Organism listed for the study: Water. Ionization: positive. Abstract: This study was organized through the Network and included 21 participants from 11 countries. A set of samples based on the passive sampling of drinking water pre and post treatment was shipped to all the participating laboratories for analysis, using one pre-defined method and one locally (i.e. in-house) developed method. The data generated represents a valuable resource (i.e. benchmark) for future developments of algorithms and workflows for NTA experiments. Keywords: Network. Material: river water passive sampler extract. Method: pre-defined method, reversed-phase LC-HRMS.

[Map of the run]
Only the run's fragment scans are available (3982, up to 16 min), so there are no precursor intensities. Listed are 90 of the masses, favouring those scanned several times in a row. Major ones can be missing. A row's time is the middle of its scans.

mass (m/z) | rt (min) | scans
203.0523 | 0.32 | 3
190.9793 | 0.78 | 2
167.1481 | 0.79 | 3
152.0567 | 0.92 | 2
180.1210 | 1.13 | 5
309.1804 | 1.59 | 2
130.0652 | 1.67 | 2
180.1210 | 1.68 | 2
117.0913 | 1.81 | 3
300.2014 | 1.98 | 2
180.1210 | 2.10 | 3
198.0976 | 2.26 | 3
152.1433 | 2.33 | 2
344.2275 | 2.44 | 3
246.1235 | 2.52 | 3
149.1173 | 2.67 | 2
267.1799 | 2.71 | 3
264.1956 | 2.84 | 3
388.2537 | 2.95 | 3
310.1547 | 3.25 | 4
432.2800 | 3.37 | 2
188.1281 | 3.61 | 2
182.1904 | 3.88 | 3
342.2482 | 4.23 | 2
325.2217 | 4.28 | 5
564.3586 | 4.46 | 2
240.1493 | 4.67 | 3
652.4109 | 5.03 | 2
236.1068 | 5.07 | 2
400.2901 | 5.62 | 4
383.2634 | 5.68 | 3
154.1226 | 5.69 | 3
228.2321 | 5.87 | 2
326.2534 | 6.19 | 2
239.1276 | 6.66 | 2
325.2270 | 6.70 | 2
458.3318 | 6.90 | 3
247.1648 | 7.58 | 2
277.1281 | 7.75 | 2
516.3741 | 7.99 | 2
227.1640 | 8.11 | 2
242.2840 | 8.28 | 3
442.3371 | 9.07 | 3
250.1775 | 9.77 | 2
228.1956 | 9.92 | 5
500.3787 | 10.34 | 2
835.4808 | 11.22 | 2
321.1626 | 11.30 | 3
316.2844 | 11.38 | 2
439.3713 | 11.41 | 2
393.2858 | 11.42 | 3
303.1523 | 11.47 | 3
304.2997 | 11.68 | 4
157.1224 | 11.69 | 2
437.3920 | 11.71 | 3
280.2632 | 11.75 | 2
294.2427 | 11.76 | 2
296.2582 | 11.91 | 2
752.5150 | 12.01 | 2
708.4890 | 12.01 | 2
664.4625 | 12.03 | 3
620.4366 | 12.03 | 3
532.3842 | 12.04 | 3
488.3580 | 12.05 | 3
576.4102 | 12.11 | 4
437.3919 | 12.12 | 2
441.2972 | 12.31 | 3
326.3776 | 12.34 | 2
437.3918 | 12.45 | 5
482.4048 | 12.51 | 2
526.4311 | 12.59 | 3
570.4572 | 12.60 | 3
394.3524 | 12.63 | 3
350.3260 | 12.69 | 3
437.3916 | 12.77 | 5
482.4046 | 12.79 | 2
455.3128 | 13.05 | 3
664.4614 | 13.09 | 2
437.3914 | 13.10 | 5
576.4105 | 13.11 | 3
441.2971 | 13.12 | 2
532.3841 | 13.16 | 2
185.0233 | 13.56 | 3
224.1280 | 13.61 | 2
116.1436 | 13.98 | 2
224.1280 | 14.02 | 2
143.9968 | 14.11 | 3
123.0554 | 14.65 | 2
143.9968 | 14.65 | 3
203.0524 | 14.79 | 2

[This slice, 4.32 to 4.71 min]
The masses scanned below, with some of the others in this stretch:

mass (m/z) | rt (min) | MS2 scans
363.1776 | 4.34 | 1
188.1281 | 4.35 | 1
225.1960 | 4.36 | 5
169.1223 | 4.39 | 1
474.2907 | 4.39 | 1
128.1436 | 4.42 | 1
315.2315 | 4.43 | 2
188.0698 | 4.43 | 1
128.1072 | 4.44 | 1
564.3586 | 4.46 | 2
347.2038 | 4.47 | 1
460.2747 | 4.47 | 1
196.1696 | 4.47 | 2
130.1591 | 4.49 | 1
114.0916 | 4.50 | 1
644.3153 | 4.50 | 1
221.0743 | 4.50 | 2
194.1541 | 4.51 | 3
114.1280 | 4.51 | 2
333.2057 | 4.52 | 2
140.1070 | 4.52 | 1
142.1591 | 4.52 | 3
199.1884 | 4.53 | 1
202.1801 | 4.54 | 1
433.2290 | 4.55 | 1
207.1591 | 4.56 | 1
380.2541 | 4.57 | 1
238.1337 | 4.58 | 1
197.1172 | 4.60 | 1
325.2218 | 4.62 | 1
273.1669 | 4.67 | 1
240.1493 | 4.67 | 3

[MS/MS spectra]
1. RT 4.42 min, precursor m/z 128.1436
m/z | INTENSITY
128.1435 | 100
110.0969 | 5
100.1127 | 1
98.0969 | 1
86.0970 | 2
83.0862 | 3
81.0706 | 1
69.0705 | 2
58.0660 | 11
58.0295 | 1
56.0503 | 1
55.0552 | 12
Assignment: Ion C8H18N+, likely [M+H]+ of C8H17N; structure open. Confidence 0.85.
Structure candidates for C8H17N [M+H]+, most likely first:
  N-ethylhex-2-en-1-amine, CCCC=CCNCC 21%
  N-Ethyl-hexahydro-1H-azepine, CCN1CCCCCC1 5%
  N-Ethylcyclohexylamine, CCNC1CCCCC1 3%
  none of these 71%
Peaks:
  55.0552 = C4H7+ loss of C4H11N
  56.0503 = C3H6N+ loss of C5H12
  58.0660 = C3H8N+ loss of C5H10
  69.0705 = C5H9+ loss of C3H9N
  83.0862 = C6H11+ loss of C2H7N
  86.0970 = C5H12N+ loss of C3H6
  98.0969 = C6H12N+ loss of C2H6
  100.1127 = C6H14N+ loss of C2H4
  128.1435 = C8H18N+ (precursor)

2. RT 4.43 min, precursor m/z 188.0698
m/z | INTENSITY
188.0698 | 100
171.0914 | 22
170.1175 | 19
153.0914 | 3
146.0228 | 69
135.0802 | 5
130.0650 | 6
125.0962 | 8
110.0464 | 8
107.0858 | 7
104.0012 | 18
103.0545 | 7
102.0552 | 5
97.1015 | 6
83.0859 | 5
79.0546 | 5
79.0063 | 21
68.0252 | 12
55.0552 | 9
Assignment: [M+H]+ of C6H10ClN5, probably Deethylatrazine, CC(C)Nc1nc(N)nc(Cl)n1. Confidence 0.86. Class: Triazines.
Structure candidates for C6H10ClN5 [M+H]+, most likely first:
  Deethylatrazine, CC(C)Nc1nc(N)nc(Cl)n1 86%
  none of these 14%

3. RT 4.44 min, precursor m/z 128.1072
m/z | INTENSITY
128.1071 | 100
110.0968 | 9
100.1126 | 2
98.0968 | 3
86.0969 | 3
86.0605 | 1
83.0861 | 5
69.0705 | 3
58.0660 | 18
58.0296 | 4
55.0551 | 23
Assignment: Ion C7H14NO+, likely [M+H]+ of C7H13NO; structure open. Confidence 0.88.
Structure candidates for C7H13NO [M+H]+, most likely first:
  azepane-1-carbaldehyde, O=CN1CCCCCC1 7%
  azocan-2-one, O=C1CCCCCCN1 3%
  none of these 90%
Peaks:
  55.0551 = C4H7+ loss of C3H7NO
  58.0296 = C2H4NO+ loss of C5H10
  58.0660 = C3H8N+ loss of C4H6O
  69.0705 = C5H9+ loss of C2H5NO
  83.0861 = C6H11+ loss of CH3NO
  86.0605 = C4H8NO+ loss of C3H6
  86.0969 = C5H12N+ loss of C2H2O
  98.0968 = C6H12N+ loss of CH2O
  100.1126 = C6H14N+ loss of CO
  110.0968 = C7H12N+ loss of H2O
  128.1071 = C7H14NO+ (precursor)

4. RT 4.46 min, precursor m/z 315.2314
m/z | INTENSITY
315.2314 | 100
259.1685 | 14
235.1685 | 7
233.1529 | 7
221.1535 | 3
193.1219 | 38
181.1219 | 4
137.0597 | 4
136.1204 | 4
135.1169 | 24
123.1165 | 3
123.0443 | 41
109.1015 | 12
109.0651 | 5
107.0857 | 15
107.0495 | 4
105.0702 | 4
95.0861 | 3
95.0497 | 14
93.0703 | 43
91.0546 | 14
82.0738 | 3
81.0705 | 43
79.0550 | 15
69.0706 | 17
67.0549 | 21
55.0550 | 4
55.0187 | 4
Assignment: Ion C21H31O2+, likely [M+H]+ of C21H30O2; structure open. Confidence 0.97.
Structure candidates for C21H30O2 [M+H]+, most likely first:
  delta9-Tetrahydrocannabinol, CCCCCc1cc(O)c2c(c1)OC(C)(C)C1CCC(C)=CC21 16%
  Cannabidiol, C=C(C)C1CCC(C)=CC1c1c(O)cc(CCCCC)cc1O 14%
  C=C(C)C1CC(C)C=CC1c1c(O)cc(CCCCC)cc1O 4%
  C=C(C)C1CCC=C(C)C1c1c(O)cc(CCCCC)cc1O 4%
  none of these 62%
Peaks:
  55.0187 = C3H3O+
  55.0550 = C4H7+
  67.0549 = C5H7+
  69.0706 = C5H9+
  79.0550 = C6H7+
  81.0705 = C6H9+
  91.0546 = C7H7+
  93.0703 = C7H9+
  95.0497 = C6H7O+
  95.0861 = C7H11+
  105.0702 = C8H9+
  107.0495 = C7H7O+
  107.0857 = C8H11+
  109.0651 = C7H9O+
  109.1015 = C8H13+
  123.0443 = C7H7O2+ loss of C14H24
  123.1165 = C9H15+ loss of C12H16O2
  135.1169 = C10H15+ loss of C11H16O2
  137.0597 = C8H9O2+ loss of C13H22
  181.1219 = C11H17O2+ loss of C10H14
  193.1219 = C12H17O2+ loss of C9H14
  221.1535 = C14H21O2+ loss of C7H10
  315.2314 = C21H31O2+ (precursor)

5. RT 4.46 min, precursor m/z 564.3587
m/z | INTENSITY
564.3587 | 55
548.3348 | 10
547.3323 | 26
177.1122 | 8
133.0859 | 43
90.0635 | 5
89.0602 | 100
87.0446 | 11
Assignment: dodecaethylene glycol, C24H50O13, [M+NH4]+, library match (level 2). SMILES C(O)COCCOCCOCCOCCOCCOCCOCCOCCOCCOCCOCCO.
Peaks:
  87.0446 = C4H7O2+
  89.0602 = C4H9O2+ from *CCOCCO
  133.0859 = C6H13O3+ from *CCOCCOCCO
  177.1122 = C8H17O4+ from *CCOCCOCCOCCO
  547.3323 = C24H51O13+ loss of NH3
  564.3587 = C24H54NO13+ (precursor)

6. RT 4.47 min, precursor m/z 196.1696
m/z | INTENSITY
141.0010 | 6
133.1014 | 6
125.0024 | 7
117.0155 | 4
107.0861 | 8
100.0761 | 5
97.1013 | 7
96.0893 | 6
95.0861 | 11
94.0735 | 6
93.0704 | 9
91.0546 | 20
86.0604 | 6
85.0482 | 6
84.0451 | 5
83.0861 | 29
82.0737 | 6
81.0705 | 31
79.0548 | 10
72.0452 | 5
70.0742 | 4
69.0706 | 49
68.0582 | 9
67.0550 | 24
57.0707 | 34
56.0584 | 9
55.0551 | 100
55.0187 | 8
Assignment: The ion is C12H22NO+. Confidence 1.00.
Peaks:
  55.0187 = C3H3O+ loss of C9H19N
  55.0551 = C4H7+ loss of C8H15NO
  57.0707 = C4H9+ loss of C8H13NO
  67.0550 = C5H7+ loss of C7H15NO
  69.0706 = C5H9+ loss of C7H13NO
  72.0452 = C3H6NO+ loss of C9H16
  79.0548 = C6H7+ loss of C6H15NO
  81.0705 = C6H9+ loss of C6H13NO
  83.0861 = C6H11+ loss of C6H11NO
  84.0451 = C4H6NO+ loss of C8H16
  86.0604 = C4H8NO+ loss of C8H14
  91.0546 = C7H7+
  93.0704 = C7H9+ loss of C5H13NO
  95.0861 = C7H11+ loss of C5H11NO
  97.1013 = C7H13+ loss of C5H9NO
  100.0761 = C5H10NO+ loss of C7H12
  107.0861 = C8H11+ loss of C4H11NO
  133.1014 = C10H13+

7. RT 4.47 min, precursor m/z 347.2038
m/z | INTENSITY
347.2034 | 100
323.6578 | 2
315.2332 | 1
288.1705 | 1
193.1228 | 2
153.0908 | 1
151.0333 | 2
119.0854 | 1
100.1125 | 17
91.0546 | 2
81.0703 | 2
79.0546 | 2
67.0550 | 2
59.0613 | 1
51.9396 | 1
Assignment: The ion is C15H32NaO7+. This ion alone may not settle the call.

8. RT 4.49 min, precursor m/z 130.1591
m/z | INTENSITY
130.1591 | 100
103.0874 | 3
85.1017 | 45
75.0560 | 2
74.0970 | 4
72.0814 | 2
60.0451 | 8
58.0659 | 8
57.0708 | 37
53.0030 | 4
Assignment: The ion is C8H20N+. Confidence 0.97. Class: Organonitrogen compounds.
Peaks:
  57.0708 = C4H9+ loss of C4H11N
  58.0659 = C3H8N+ loss of C5H12
  72.0814 = C4H10N+ loss of C4H10
  74.0970 = C4H12N+ loss of C4H8
  85.1017 = C6H13+ loss of C2H7N
  130.1591 = C8H20N+ (precursor)

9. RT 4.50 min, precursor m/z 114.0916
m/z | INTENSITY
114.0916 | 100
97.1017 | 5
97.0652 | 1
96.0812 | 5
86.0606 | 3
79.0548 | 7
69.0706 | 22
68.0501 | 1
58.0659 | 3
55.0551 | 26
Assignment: [M+H]+ of C6H11NO, probably Caprolactam, OC1=NCCCCC1. Confidence 0.79.
Structure candidates for C6H11NO [M+H]+, most likely first:
  Caprolactam, OC1=NCCCCC1 79%
  none of these 21%
Peaks:
  55.0551 = C4H7+ loss of C2H5NO
  58.0659 = C3H8N+ loss of C3H4O
  68.0501 = C4H6N+ loss of C2H6O
  69.0706 = C5H9+ loss of CH3NO
  79.0548 = C6H7+ loss of H2O + NH3
  86.0606 = C4H8NO+ loss of C2H4
  96.0812 = C6H10N+ loss of H2O
  97.0652 = C6H9O+ loss of NH3
  114.0916 = C6H12NO+ (precursor)

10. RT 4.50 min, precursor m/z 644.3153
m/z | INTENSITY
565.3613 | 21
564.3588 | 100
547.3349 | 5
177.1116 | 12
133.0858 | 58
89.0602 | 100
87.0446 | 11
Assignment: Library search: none. Formula: undetermined. Low-mass fragments fit 133.0858 C6H13O3+, 89.0602 C4H9O2+, 87.0446 C4H7O2+. Commonly read as 133.0858 (polyethylene glycol unit), 89.0602 (polyethylene glycol unit), though other structures fit.

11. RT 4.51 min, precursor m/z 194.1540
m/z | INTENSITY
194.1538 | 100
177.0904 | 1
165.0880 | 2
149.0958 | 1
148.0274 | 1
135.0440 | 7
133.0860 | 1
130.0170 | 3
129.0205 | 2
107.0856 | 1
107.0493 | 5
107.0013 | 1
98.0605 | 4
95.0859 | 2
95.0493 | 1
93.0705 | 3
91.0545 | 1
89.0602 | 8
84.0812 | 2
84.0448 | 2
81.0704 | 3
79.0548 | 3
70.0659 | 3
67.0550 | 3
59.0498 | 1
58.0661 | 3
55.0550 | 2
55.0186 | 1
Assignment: Best ion formula, uncertain: C12H20NO+. This spectrum alone may not be enough to confirm it. Confidence 0.83.
Structure candidates for C12H19NO [M+H]+, most likely first:
  1-azatricyclo[7.3.1.05,13]tridecan-2-one, O=C1CCC2CCCC3CCCN1C32 12%
  none of these 88%
Peaks:
  55.0186 = C3H3O+ loss of C9H17N
  55.0550 = C4H7+ loss of C8H13NO
  58.0661 = C3H8N+ loss of C9H12O
  59.0498 = C3H7O+ loss of C9H13N
  67.0550 = C5H7+ loss of C7H13NO
  70.0659 = C4H8N+ loss of C8H12O
  79.0548 = C6H7+ loss of C6H13NO
  81.0704 = C6H9+ loss of C6H11NO
  84.0448 = C4H6NO+ loss of C8H14
  84.0812 = C5H10N+ loss of C7H10O
  91.0545 = C7H7+ loss of C5H13NO
  93.0705 = C7H9+ loss of C5H11NO
  95.0493 = C6H7O+ loss of C6H13N
  95.0859 = C7H11+ loss of C5H9NO
  98.0605 = C5H8NO+ loss of C7H12
  107.0493 = C7H7O+ loss of C5H13N
  107.0856 = C8H11+ loss of C4H9NO
  149.0958 = C10H13O+ loss of C2H7N
  194.1538 = C12H20NO+ (precursor)

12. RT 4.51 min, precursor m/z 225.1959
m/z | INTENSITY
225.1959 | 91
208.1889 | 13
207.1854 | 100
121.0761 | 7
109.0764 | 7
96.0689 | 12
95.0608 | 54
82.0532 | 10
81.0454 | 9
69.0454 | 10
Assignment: Ion C13H25N2O+, likely [M+H]+ of C13H24N2O; structure open. Confidence 0.99.
Structure candidates for C13H24N2O [M+H]+, most likely first:
  1-(1H-imidazol-2-yl)decan-1-ol, CCCCCCCCCC(O)c1ncc[nH]1 31%
  none of these 69%
Peaks:
  69.0454 = C3H5N2+ loss of C10H20O
  81.0454 = C4H5N2+ loss of C9H20O
  95.0608 = C5H7N2+ loss of C8H18O
  109.0764 = C6H9N2+ loss of C7H16O
  121.0761 = C7H9N2+
  207.1854 = C13H23N2+ loss of H2O
  225.1959 = C13H25N2O+ (precursor)

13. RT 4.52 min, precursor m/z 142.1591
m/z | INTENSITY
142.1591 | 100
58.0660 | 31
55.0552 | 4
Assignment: The ion is C9H20N+. Confidence 0.99.
Peaks:
  55.0552 = C4H7+ loss of C5H13N
  58.0660 = C3H8N+ loss of C6H12
  142.1591 = C9H20N+ (precursor)

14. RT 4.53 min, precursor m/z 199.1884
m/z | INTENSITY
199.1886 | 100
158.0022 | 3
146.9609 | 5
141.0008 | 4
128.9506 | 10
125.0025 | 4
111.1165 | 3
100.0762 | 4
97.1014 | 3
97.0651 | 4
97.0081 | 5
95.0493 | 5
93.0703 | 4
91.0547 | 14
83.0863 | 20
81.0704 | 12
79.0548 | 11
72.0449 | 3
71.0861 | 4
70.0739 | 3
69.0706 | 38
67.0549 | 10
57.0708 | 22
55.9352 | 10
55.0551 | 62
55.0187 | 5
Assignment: The ion is C12H24NO+. The selected precursor is its M+1 isotope peak. Confidence 0.98.

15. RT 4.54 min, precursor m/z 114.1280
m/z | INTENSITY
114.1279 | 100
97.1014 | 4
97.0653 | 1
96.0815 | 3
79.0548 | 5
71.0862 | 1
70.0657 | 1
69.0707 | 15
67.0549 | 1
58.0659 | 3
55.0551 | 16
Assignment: Ion C7H16N+, likely [M+H]+ of C7H15N; structure open. Confidence 0.97.
Structure candidates for C7H15N [M+H]+, most likely first:
  Azocane, C1CCCNCCC1 11%
  2,6-Dimethylpiperidine, CC1CCCC(C)N1 5%
  2-ethylpiperidine, CCC1CCCCN1 5%
  2,4-dimethylpiperidine, CC1CCNC(C)C1 4%
  none of these 75%
Peaks:
  55.0551 = C4H7+ loss of C3H9N
  58.0659 = C3H8N+ loss of C4H8
  69.0707 = C5H9+ loss of C2H7N
  70.0657 = C4H8N+ loss of C3H8
  71.0862 = C5H11+ loss of C2H5N
  97.1014 = C7H13+ loss of NH3
  114.1279 = C7H16N+ (precursor)

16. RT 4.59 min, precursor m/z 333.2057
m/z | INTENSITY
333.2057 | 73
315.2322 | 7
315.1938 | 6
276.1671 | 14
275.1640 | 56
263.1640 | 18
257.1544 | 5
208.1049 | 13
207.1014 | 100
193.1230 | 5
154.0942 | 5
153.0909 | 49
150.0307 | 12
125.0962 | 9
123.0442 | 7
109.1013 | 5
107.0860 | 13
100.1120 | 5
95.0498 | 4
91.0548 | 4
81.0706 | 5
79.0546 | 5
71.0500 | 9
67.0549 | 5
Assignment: Ion C20H29O4+, likely [M+H]+ of C20H28O4; structure open. Confidence 0.97.
Structure candidates for C20H28O4 [M+H]+, most likely first:
  Cannabichromanon, CCCCCc1cc(O)c2c(c1)OC(C)(C)C(CCC(C)=O)C2=O 52%
  none of these 48%
Peaks:
  67.0549 = C5H7+
  71.0500 = C4H7O+
  79.0546 = C6H7+
  81.0706 = C6H9+
  91.0548 = C7H7+
  95.0498 = C6H7O+
  107.0860 = C8H11+
  109.1013 = C8H13+
  123.0442 = C7H7O2+
  125.0962 = C8H13O+
  150.0307 = C8H6O3+•
  153.0909 = C9H13O2+ loss of C11H16O2
  193.1230 = C12H17O2+ loss of C8H12O2
  207.1014 = C12H15O3+ loss of C8H14O
  257.1544 = C17H21O2+ loss of C3H8O2
  263.1640 = C16H23O3+ loss of C4H6O
  275.1640 = C17H23O3+ loss of C3H6O
  333.2057 = C20H29O4+ (precursor)

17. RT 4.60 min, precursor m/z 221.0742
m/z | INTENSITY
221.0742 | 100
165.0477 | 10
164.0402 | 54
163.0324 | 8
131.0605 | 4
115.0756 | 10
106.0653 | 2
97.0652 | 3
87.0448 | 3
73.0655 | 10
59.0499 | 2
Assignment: Ion C11H13N2OS+, likely [M+H]+ of C11H12N2OS; structure open. Confidence 0.91.
Structure candidates for C11H12N2OS [M+H]+, most likely first:
  1-(1-methylbenzimidazol-2-yl)sulfanylpropan-2-one, CC(=O)CSc1nc2ccccc2n1C 5%
  1-[(6-methyl-1H-benzimidazol-2-yl)sulfanyl]propan-2-one, CC(=O)CSc1nc2ccc(C)cc2[nH]1 5%
  none of these 90%
Peaks:
  59.0499 = C3H7O+ loss of C8H6N2S
  73.0655 = C4H9O+ loss of C7H4N2S
  97.0652 = C6H9O+ loss of C5H4N2S
  106.0653 = C7H8N+ loss of C4H5NOS
  131.0605 = C8H7N2+ loss of C3H6OS
  163.0324 = C8H7N2S+ loss of C3H6O
  164.0402 = C8H8N2S+•
  165.0477 = C8H9N2S+ loss of C3H4O
  221.0742 = C11H13N2OS+ (precursor)

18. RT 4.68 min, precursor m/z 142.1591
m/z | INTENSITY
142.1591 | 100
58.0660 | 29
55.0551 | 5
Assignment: The ion is C9H20N+. Confidence 0.99.
Peaks:
  55.0551 = C4H7+ loss of C5H13N
  58.0660 = C3H8N+ loss of C6H12
  142.1591 = C9H20N+ (precursor)

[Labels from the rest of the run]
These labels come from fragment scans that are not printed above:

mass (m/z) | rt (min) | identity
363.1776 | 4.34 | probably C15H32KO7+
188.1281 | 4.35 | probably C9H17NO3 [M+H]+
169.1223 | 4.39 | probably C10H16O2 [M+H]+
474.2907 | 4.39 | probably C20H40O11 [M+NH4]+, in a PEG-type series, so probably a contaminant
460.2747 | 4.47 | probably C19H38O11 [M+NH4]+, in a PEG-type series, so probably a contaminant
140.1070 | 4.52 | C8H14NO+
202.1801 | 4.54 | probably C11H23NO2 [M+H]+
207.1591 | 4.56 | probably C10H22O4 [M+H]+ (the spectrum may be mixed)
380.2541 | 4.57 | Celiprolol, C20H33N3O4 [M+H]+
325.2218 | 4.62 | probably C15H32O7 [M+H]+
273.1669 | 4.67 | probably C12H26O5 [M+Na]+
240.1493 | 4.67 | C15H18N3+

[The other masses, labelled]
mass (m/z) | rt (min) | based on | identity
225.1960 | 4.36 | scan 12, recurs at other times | probably C13H24N2O [M+H]+ (perhaps background, or a peak's tail)
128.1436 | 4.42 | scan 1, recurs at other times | probably C8H17N [M+H]+ (perhaps background, or a peak's tail)
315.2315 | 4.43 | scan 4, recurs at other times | probably C21H30O2 [M+H]+ (perhaps background, or a peak's tail)
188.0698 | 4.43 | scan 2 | likely Deethylatrazine, C6H10ClN5 [M+H]+
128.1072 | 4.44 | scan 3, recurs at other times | probably C7H13NO [M+H]+ (perhaps background, or a peak's tail)
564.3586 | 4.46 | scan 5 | putatively dodecaethylene glycol, C24H50O13 [M+NH4]+, usually a lab contaminant
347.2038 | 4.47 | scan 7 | probably C15H32NaO7+
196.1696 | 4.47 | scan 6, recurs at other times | C12H22NO+ (perhaps background, or a peak's tail)
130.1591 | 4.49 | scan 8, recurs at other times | C8H20N+ (perhaps background, or a peak's tail)
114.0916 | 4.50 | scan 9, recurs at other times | likely Caprolactam, C6H11NO [M+H]+, usually a lab contaminant (perhaps background, or a peak's tail)
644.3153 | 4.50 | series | likely a PEG-type polymer or detergent, one of a series with steps of C2H4O
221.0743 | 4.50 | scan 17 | probably C11H12N2OS [M+H]+
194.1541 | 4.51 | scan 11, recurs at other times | tentatively C12H20NO+ (perhaps background, or a peak's tail)
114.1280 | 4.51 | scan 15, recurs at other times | probably C7H15N [M+H]+ (perhaps background, or a peak's tail)
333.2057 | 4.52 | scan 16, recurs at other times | probably C20H28O4 [M+H]+ (perhaps background, or a peak's tail)
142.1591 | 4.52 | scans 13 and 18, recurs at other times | C9H20N+ (perhaps background, or a peak's tail)
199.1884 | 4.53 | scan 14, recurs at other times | perhaps an isotope peak of C12H24NO+ (perhaps background, or a peak's tail)
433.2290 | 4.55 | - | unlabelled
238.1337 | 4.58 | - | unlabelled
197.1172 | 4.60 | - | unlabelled